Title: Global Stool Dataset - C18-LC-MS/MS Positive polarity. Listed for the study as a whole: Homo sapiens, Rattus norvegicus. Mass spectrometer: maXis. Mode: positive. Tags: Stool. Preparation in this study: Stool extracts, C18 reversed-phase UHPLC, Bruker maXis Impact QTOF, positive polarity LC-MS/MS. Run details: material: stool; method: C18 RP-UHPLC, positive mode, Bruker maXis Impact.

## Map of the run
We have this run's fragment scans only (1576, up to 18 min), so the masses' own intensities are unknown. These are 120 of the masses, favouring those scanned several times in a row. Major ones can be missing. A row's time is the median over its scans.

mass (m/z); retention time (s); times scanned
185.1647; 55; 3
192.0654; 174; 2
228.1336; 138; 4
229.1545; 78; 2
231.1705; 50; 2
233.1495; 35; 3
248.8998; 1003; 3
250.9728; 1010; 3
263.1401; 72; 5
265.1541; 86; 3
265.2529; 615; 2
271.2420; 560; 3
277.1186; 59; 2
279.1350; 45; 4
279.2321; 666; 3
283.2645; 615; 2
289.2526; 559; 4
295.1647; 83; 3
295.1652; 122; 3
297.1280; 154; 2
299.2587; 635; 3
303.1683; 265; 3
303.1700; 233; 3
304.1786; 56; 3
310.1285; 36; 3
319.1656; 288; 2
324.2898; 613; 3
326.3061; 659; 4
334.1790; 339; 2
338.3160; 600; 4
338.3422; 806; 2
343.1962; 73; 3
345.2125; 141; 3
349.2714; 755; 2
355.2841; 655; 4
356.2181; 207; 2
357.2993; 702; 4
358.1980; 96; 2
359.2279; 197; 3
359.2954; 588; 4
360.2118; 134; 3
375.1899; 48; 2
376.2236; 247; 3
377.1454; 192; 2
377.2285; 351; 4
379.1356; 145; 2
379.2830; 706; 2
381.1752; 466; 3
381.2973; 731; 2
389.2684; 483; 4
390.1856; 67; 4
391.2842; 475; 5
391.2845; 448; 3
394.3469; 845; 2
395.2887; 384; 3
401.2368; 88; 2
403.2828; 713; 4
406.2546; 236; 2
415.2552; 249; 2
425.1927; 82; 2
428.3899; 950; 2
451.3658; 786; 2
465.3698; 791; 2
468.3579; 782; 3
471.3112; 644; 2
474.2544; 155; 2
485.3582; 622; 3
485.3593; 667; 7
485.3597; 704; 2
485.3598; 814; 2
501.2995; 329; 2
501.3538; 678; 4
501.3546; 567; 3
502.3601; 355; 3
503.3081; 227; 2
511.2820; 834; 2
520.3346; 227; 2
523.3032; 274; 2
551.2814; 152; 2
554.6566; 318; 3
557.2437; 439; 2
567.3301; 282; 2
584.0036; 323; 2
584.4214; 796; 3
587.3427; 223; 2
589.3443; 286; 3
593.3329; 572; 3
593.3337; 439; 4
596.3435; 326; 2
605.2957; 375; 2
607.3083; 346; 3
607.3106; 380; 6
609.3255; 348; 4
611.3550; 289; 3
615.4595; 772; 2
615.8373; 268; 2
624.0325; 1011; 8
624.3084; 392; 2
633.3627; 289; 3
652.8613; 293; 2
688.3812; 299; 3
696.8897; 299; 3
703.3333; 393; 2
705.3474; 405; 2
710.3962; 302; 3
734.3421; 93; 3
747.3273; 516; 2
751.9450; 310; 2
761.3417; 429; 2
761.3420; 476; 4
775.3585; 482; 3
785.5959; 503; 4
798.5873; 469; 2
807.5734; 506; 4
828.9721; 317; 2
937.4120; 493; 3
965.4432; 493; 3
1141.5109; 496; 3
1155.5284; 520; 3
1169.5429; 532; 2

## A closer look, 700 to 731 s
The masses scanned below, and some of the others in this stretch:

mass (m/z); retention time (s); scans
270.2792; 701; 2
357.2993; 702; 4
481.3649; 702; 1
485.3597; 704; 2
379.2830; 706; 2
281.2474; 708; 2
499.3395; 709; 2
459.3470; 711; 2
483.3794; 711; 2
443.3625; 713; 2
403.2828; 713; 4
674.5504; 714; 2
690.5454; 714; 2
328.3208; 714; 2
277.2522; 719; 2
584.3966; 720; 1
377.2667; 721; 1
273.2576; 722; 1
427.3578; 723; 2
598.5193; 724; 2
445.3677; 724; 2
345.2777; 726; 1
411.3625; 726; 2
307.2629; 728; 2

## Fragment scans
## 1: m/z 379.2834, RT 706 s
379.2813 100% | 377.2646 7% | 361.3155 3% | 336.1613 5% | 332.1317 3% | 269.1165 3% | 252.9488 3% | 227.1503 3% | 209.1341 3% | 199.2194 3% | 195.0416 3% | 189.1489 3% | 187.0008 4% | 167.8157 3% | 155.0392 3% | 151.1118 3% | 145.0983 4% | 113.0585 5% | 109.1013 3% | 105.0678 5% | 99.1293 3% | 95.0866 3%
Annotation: Tentative composition C23H39O4+. This scan alone may not settle the call.

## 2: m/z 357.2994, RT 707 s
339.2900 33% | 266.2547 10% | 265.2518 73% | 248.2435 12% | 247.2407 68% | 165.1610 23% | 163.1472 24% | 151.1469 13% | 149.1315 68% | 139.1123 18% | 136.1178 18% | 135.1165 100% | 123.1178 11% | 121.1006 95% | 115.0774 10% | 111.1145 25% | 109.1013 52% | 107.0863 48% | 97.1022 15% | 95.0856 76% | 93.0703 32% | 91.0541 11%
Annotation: Tentative: MG 18:1 (C21H40O4, [M+H]+). (monoacylglycerol).
Peak formulas, by exact mass:
  m/z 339.2900 C21H39O3+ (loss of H2O)
  m/z 265.2518 C18H33O+ (loss of C3H8O3)
  m/z 247.2407 C18H31+
  m/z 163.1472 C12H19+
  m/z 151.1469 C11H19+
  m/z 149.1315 C11H17+
  m/z 139.1123 C9H15O+
  m/z 135.1165 C10H15+
  m/z 121.1006 C9H13+
  m/z 109.1013 C8H13+
  m/z 107.0863 C8H11+
  m/z 95.0856 C7H11+
  m/z 93.0703 C7H9+

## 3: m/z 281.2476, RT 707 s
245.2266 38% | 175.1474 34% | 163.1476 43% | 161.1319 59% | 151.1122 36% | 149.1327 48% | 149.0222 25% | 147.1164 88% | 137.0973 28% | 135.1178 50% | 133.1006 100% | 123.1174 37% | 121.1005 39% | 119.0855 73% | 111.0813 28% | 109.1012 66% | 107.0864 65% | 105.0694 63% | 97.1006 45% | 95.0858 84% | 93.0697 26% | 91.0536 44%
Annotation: The ion is C18H33O2+. Estimated probability 1.00.
Peak formulas, by exact mass:
  m/z 245.2266 C18H29+ (loss of 2 H2O)
  m/z 163.1476 C12H19+ (loss of C6H14O2)
  m/z 151.1122 C10H15O+ (loss of C8H18O)
  m/z 149.1327 C11H17+ (loss of C7H16O2)
  m/z 147.1164 C11H15+
  m/z 133.1006 C10H13+
  m/z 123.1174 C9H15+ (loss of C9H18O2)
  m/z 121.1005 C9H13+ (loss of C9H20O2)
  m/z 119.0855 C9H11+
  m/z 109.1012 C8H13+ (loss of C10H20O2)
  m/z 105.0694 C8H9+
  m/z 97.1006 C7H13+ (loss of C11H20O2)
  m/z 95.0858 C7H11+ (loss of C11H22O2)
  m/z 93.0697 C7H9+ (loss of C11H24O2)
  m/z 91.0536 C7H7+

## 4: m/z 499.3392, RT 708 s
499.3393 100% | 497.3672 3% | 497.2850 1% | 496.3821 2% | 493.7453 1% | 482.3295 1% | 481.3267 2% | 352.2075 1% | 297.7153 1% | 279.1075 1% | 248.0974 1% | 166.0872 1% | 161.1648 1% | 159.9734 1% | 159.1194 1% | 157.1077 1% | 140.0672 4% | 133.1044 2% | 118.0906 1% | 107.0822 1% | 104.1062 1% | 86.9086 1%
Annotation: Tentative composition C29H48NaO5+.

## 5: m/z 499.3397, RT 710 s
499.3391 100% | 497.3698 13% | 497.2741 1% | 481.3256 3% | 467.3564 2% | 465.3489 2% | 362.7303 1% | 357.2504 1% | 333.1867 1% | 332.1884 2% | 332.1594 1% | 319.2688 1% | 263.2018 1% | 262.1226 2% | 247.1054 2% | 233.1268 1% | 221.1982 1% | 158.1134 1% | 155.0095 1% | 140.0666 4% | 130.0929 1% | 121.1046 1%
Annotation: No annotation.

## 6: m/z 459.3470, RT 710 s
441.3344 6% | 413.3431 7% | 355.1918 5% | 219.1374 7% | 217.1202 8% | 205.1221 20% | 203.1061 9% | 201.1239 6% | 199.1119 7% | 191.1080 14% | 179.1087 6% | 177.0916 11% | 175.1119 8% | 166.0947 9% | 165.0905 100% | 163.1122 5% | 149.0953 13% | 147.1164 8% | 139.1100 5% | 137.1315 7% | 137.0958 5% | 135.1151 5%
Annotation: Ion C29H47O4+, likely [M+H]+ of C29H46O4; structure open. Estimated probability 0.70. Likely class: Prenol lipids.
Peak formulas, by exact mass:
  m/z 441.3344 C29H45O3+ (loss of H2O)
  m/z 413.3431 C28H45O2+ (loss of CH2O2)
  m/z 219.1374 C14H19O2+
  m/z 205.1221 C13H17O2+
  m/z 203.1061 C13H15O2+
  m/z 199.1119 C14H15O+
  m/z 177.0916 C11H13O2+
  m/z 175.1119 C12H15O+
  m/z 165.0905 C10H13O2+
  m/z 163.1122 C11H15O+
  m/z 149.0953 C10H13O+
  m/z 147.1164 C11H15+
  m/z 137.1315 C10H17+
  m/z 137.0958 C9H13O+
Possible structures for C29H46O4 [M+H]+ (probability):
  CC(=CCCC(C)CCCC(C)CCCC1(C)CCc2c(C)c(O)c(C)c(C)c2O1)C(=O)O (in silico) 0.14
  Cc1c(C)c2c(c(C=O)c1O)CCC(C)(C(=O)CCC(C)CCCC(C)CCCC(C)C)O2 0.10
  other 0.76

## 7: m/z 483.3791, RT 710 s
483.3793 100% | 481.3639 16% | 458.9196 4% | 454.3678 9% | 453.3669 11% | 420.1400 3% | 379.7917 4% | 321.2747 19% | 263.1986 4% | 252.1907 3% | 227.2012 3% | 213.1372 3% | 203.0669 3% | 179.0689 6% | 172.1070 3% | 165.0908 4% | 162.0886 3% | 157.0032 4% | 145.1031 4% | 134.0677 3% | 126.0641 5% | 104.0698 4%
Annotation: Neutral losses: CH2O to 453.3669. Fragments with one fitting formula: 172.1070 C7H14N3O2+, 104.0698 C4H10NO2+. Candidate ion formulas, none certain: C27H51N2O5+, score 0.39.

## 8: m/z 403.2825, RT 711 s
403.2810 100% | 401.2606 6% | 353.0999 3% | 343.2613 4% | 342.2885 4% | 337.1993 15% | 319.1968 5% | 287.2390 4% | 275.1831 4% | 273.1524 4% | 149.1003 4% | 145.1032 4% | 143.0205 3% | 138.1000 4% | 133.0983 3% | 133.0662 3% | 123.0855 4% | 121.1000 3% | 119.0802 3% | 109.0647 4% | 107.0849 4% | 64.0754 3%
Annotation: Tentative composition C25H39O4+. This scan alone may not settle the call.

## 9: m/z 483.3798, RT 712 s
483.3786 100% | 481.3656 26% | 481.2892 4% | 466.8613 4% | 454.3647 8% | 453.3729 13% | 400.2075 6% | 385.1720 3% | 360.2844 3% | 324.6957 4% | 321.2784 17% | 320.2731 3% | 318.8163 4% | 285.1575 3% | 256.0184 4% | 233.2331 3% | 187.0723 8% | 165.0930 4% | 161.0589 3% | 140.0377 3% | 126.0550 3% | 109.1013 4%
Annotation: Fragments with one fitting formula: 126.0550 C6H8NO2+, 109.1013 C8H13+.

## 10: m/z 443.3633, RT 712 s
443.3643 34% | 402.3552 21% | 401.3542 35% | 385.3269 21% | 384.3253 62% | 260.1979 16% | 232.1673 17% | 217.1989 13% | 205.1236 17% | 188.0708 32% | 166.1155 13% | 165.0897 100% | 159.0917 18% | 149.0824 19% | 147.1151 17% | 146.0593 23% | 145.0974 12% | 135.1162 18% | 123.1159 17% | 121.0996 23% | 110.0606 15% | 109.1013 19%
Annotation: Candidate ion formulas, none certain: C28H47N2O2+, score 0.51. The first would be C28H46N2O2 as [M+H]+. Assuming C28H47N2O2+: peaks explained: 401.3542 C26H45N2O+, 384.3253 C26H42NO+, 188.0708 C11H10NO2+, 165.0897 C10H13O2+, 159.0917 C10H11N2+, 146.0593 C9H8NO+, 145.0974 C6H13N2O2+, 135.1162 C10H15+, 123.1159 C9H15+, 110.0606 C6H8NO+, 109.1013 C8H13+.

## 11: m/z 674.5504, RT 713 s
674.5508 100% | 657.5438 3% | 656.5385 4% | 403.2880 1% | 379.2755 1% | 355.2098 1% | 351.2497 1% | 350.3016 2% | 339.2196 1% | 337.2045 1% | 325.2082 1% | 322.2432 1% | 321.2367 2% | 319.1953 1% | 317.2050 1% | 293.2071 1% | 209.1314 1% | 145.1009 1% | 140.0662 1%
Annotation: Reads as inorganic or metal-containing ion. This scan alone may not settle the call. Estimated probability 0.62.

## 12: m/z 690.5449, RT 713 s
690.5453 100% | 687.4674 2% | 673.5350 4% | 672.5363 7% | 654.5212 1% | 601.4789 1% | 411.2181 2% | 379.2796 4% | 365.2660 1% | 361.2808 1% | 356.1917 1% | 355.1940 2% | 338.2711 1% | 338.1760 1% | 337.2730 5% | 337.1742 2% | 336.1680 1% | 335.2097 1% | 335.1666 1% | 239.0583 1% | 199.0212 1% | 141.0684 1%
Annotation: Neutral losses: H2O to 672.5363, 2 H2O to 654.5212.

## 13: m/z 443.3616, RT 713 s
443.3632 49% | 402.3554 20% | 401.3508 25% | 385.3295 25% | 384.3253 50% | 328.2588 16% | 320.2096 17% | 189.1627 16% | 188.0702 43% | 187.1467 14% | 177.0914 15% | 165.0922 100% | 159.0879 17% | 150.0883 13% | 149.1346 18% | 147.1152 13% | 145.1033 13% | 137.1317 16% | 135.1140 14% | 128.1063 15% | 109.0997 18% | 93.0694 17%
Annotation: Neutral losses: C2H2O to 401.3508. Fragments with one fitting formula: 137.1317 C10H17+, 93.0694 C7H9+.

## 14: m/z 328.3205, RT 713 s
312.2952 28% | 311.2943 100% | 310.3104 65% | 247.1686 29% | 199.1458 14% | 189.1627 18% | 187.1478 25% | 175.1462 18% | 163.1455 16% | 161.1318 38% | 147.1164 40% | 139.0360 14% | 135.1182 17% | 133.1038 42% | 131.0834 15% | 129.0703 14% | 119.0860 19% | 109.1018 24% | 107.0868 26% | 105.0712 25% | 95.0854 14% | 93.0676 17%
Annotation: The ion is C20H42NO2+.

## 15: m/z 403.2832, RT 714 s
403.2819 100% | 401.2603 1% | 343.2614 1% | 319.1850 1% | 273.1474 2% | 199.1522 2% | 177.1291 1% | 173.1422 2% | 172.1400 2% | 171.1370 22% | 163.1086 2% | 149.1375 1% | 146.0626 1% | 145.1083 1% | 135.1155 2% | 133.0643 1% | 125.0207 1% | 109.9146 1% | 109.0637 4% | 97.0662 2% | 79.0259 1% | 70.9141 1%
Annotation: Tentative composition C25H39O4+. This scan alone may not settle the call. Estimated probability 0.78.
Peak formulas, by exact mass:
  m/z 403.2819 precursor
  m/z 343.2614 C23H35O2+ (loss of C2H4O2)
  m/z 273.1474 C17H21O3+ (loss of C8H18O)
  m/z 171.1370 C10H19O2+
  m/z 133.0643 C9H9O+
  m/z 109.0637 C7H9O+

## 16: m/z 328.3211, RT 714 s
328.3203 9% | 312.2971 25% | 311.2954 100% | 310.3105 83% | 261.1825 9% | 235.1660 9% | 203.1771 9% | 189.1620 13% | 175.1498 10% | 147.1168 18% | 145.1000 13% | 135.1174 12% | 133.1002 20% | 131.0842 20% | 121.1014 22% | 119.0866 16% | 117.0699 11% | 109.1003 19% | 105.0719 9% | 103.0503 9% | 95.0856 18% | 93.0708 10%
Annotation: The ion is C20H42NO2+. Estimated probability 1.00.
Peak formulas, by exact mass:
  m/z 328.3203 precursor
  m/z 311.2954 C20H39O2+ (loss of NH3)
  m/z 310.3105 C20H40NO+ (loss of H2O)
  m/z 147.1168 C11H15+
  m/z 135.1174 C10H15+
  m/z 133.1002 C10H13+
  m/z 121.1014 C9H13+
  m/z 109.1003 C8H13+
  m/z 95.0856 C7H11+

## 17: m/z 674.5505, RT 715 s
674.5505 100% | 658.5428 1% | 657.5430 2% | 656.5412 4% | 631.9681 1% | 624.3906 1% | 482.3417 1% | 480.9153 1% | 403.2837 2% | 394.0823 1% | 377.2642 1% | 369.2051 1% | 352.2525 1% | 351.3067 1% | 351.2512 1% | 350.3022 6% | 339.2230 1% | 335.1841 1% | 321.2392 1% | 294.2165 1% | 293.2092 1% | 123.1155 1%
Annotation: Neutral losses: H2O to 656.5412. Candidate ion formulas, none certain: C37H76N3O5S+, score 0.42.

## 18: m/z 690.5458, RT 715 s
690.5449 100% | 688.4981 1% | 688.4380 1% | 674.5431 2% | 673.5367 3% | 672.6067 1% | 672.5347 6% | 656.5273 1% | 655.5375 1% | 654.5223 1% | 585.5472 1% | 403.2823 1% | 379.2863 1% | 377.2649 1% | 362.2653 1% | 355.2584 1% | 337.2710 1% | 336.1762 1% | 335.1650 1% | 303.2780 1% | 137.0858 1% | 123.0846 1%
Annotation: Tentative composition C45H72NO4+. Estimated probability 0.57.
Peak formulas, by exact mass:
  m/z 690.5449 precursor
  m/z 672.5347 C45H70NO3+ (loss of H2O)
  m/z 654.5223 C45H68NO2+ (loss of 2 H2O)
  m/z 403.2823 C25H39O4+
  m/z 379.2863 C26H37NO+•
  m/z 337.2710 C21H37O3+
  m/z 335.1650 C22H23O3+

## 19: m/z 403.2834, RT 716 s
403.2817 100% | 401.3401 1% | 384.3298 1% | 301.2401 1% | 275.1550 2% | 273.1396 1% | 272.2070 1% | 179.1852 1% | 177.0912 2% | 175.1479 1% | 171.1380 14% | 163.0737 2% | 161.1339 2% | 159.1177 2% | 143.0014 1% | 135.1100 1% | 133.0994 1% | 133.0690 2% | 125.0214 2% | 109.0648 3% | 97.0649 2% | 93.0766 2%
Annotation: Tentative composition C25H39O4+. Estimated probability 0.69.
Peak formulas, by exact mass:
  m/z 403.2817 precursor
  m/z 177.0912 C11H13O2+
  m/z 175.1479 C13H19+
  m/z 171.1380 C10H19O2+
  m/z 109.0648 C7H9O+
  m/z 97.0649 C6H9O+
Possible structures for C25H38O4 [M+H]+ (probability):
  Oxprenoate, CCCC1CC2=CC(=O)CCC2(C)C2CCC3(C)C(CCC3(O)CCC(=O)O)C12 0.07
  CCOC(=O)CC(C)(O)C1CCC2C3CCC4=CC(=O)CCC4(C)C3CCC21C 0.03
  other 0.90

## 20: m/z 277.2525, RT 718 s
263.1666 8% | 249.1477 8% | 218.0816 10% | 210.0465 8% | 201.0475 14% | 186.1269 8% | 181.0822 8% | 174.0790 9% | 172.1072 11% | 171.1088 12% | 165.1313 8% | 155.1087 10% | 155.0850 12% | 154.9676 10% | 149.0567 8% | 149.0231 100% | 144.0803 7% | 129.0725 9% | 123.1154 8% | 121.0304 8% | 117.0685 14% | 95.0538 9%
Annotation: Tentative composition C19H33O+. This scan alone may not settle the call. Much of the strong signal is not assigned to this ion.

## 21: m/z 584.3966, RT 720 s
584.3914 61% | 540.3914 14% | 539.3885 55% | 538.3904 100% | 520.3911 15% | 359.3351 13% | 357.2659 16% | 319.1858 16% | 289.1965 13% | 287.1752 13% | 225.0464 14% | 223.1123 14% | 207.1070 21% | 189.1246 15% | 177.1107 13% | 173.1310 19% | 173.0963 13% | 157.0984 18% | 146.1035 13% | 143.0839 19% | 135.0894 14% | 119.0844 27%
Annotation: Neutral losses: CH2O2 to 538.3904.

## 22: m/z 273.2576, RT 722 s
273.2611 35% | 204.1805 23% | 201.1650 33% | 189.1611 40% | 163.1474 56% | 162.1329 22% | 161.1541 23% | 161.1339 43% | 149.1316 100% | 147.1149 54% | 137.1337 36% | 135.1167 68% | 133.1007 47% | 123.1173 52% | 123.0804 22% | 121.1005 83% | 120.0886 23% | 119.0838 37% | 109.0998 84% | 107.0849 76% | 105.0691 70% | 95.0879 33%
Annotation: Fragments with one fitting formula: 163.1474 C12H19+, 149.1316 C11H17+, 135.1167 C10H15+, 133.1007 C10H13+, 123.1173 C9H15+, 121.1005 C9H13+, 107.0849 C8H11+, 105.0691 C8H9+.

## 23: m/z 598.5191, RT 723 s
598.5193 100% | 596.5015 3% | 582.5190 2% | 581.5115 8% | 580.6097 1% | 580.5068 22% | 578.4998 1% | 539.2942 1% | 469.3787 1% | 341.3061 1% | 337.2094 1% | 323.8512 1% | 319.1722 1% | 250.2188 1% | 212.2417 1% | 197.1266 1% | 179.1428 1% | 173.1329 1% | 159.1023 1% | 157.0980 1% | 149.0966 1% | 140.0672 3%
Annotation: Tentative composition C39H68NO3+. Estimated probability 0.57.
Peak formulas, by exact mass:
  m/z 598.5193 precursor
  m/z 580.5068 C39H66NO2+ (loss of H2O)

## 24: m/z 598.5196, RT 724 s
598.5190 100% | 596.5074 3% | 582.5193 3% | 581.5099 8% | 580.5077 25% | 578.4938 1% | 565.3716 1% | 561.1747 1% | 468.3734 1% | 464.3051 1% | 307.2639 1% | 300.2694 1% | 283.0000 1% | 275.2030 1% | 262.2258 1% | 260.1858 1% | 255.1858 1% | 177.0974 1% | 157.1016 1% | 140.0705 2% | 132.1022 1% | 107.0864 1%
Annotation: Tentative composition C39H68NO3+. Estimated probability 0.80.
Peak formulas, by exact mass:
  m/z 598.5190 precursor
  m/z 580.5077 C39H66NO2+ (loss of H2O)
  m/z 157.1016 C12H13+
  m/z 140.0705 C7H10NO2+

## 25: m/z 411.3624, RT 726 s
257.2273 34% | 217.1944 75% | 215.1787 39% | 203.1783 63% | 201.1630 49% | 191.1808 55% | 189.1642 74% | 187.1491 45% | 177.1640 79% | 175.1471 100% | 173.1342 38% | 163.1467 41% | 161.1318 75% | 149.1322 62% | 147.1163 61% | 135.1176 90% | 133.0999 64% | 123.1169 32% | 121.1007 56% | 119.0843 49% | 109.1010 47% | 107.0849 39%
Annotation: Ion C29H47O+, likely [M+H]+ of C29H46O; structure open. Estimated probability 0.83. Likely class: Prenol lipids.
Peak formulas, by exact mass:
  m/z 257.2273 C19H29+ (loss of C10H18O)
  m/z 217.1944 C16H25+ (loss of C13H22O)
  m/z 215.1787 C16H23+ (loss of C13H24O)
  m/z 203.1783 C15H23+
  m/z 201.1630 C15H21+
  m/z 189.1642 C14H21+
  m/z 177.1640 C13H21+
  m/z 175.1471 C13H19+
  m/z 161.1318 C12H17+
  m/z 149.1322 C11H17+
  m/z 147.1163 C11H15+
  m/z 133.0999 C10H13+
  m/z 123.1169 C9H15+
  m/z 121.1007 C9H13+
  m/z 109.1010 C8H13+
  m/z 107.0849 C8H11+
Possible structures for C29H46O [M+H]+ (probability):
  CC1(C)CCC2CCC3(C)C(=CCC4C5(C)CCC(=O)C(C)(C)C5CCC43C)C2C1 0.29
  CC1CCC2(C)CCC3(C)C(=CCC4C5(C)CCC(=O)C(C)C5CCC43C)C2C1C 0.03
  other 0.68

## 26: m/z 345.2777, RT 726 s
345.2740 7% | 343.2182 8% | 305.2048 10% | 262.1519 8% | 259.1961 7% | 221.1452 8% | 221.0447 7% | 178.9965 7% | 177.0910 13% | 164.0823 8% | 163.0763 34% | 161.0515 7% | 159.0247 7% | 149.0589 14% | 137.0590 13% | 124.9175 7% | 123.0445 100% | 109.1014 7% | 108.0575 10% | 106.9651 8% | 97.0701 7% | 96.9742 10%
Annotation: Tentative composition C23H37O2+. Estimated probability 0.55.
Peak formulas, by exact mass:
  m/z 345.2740 precursor
  m/z 177.0910 C11H13O2+ (loss of C12H24)
  m/z 149.0589 C9H9O2+ (loss of C14H28)
  m/z 137.0590 C8H9O2+
  m/z 123.0445 C7H7O2+
  m/z 109.1014 C8H13+
  m/z 108.0575 C7H8O+•
Possible structures for C23H36O2 [M+H]+ (probability):
  5-((8Z,11Z)-heptadeca-8,11-dien-1-yl)resorcinol, CCCCCC=CCC=CCCCCCCCc1cc(O)cc(O)c1 0.05
  4-[(11E,14E)-heptadeca-11,14-dienyl]benzene-1,2-diol, CCC=CCC=CCCCCCCCCCCc1ccc(O)c(O)c1 0.04
  4-[(10Z,13Z)-heptadeca-10,13-dienyl]benzene-1,2-diol, CCCC=CCC=CCCCCCCCCCc1ccc(O)c(O)c1 0.03
  other 0.88

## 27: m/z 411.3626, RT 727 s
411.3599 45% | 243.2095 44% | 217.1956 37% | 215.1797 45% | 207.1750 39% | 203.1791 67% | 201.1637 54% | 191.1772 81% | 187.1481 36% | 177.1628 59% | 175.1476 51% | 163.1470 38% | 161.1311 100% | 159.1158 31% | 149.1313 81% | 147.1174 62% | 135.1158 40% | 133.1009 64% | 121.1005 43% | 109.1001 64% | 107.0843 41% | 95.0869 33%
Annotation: Ion C29H47O+, likely [M+H]+ of C29H46O; structure open. Estimated probability 0.82.
Peak formulas, by exact mass:
  m/z 411.3599 precursor
  m/z 243.2095 C18H27+ (loss of C11H20O)
  m/z 217.1956 C16H25+ (loss of C13H22O)
  m/z 215.1797 C16H23+ (loss of C13H24O)
  m/z 207.1750 C14H23O+
  m/z 203.1791 C15H23+
  m/z 201.1637 C15H21+
  m/z 187.1481 C14H19+
  m/z 177.1628 C13H21+
  m/z 175.1476 C13H19+
  m/z 163.1470 C12H19+
  m/z 159.1158 C12H15+
  m/z 149.1313 C11H17+
  m/z 147.1174 C11H15+
  m/z 135.1158 C10H15+
  m/z 133.1009 C10H13+
  m/z 121.1005 C9H13+
  m/z 109.1001 C8H13+
  m/z 107.0843 C8H11+
Possible structures for C29H46O [M+H]+ (probability):
  CC1(C)CCC2CCC3(C)C(=CCC4C5(C)CCC(=O)C(C)(C)C5CCC43C)C2C1 0.29
  CC1CCC2(C)CCC3(C)C(=CCC4C5(C)CCC(=O)C(C)C5CCC43C)C2C1C 0.03
  other 0.68

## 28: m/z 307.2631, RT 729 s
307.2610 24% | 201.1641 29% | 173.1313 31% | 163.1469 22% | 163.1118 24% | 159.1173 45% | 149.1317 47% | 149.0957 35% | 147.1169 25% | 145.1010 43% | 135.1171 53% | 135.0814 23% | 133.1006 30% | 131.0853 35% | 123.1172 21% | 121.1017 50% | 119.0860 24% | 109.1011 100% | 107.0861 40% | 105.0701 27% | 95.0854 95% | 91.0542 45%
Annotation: A weak lead: FA 20:3, C20H34O2, [M+H]+. Estimated probability 0.53.
Peak formulas, by exact mass:
  m/z 307.2610 precursor
  m/z 163.1469 C12H19+ (loss of C8H16O2)
  m/z 163.1118 C11H15O+ (loss of C9H20O)
  m/z 159.1173 C12H15+
  m/z 149.1317 C11H17+ (loss of C9H18O2)
  m/z 149.0957 C10H13O+ (loss of C10H22O)
  m/z 147.1169 C11H15+ (loss of C9H20O2)
  m/z 145.1010 C11H13+
  m/z 135.1171 C10H15+ (loss of C10H20O2)
  m/z 133.1006 C10H13+ (loss of C10H22O2)
  m/z 131.0853 C10H11+
  m/z 123.1172 C9H15+ (loss of C11H20O2)
  m/z 121.1017 C9H13+ (loss of C11H22O2)
  m/z 119.0860 C9H11+ (loss of C11H24O2)
  m/z 109.1011 C8H13+ (loss of C12H22O2)
  m/z 107.0861 C8H11+
  m/z 105.0701 C8H9+
  m/z 95.0854 C7H11+
  m/z 91.0542 C7H7+

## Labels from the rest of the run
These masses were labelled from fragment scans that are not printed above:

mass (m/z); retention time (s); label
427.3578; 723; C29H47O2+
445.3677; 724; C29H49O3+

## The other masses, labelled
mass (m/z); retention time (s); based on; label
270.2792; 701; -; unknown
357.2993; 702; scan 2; tentatively MG 18:1 or an isomer, C21H40O4 [M+H]+
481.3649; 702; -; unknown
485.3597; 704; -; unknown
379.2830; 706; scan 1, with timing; tentatively C23H39O4+, though it may just be [M+Na]+ of the molecule that gives 357.2993 (tentatively MG 18:1 or an isomer)
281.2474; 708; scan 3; C18H33O2+
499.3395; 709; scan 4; tentatively C29H48NaO5+
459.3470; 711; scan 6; probably C29H46O4 [M+H]+
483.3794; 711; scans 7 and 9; unknown
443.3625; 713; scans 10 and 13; unknown
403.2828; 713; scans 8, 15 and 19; tentatively C25H39O4+
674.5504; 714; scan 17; unknown
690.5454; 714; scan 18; tentatively C45H72NO4+
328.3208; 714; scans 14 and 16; probably C20H42NO2+
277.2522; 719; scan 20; tentatively C19H33O+ (the spectrum may be mixed)
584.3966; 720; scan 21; unknown
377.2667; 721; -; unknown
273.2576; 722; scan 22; unknown
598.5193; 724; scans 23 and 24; tentatively C39H68NO3+
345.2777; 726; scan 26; tentatively C23H37O2+
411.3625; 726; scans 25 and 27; probably C29H46O [M+H]+
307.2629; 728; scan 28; tentatively FA 20:3, C20H34O2 [M+H]+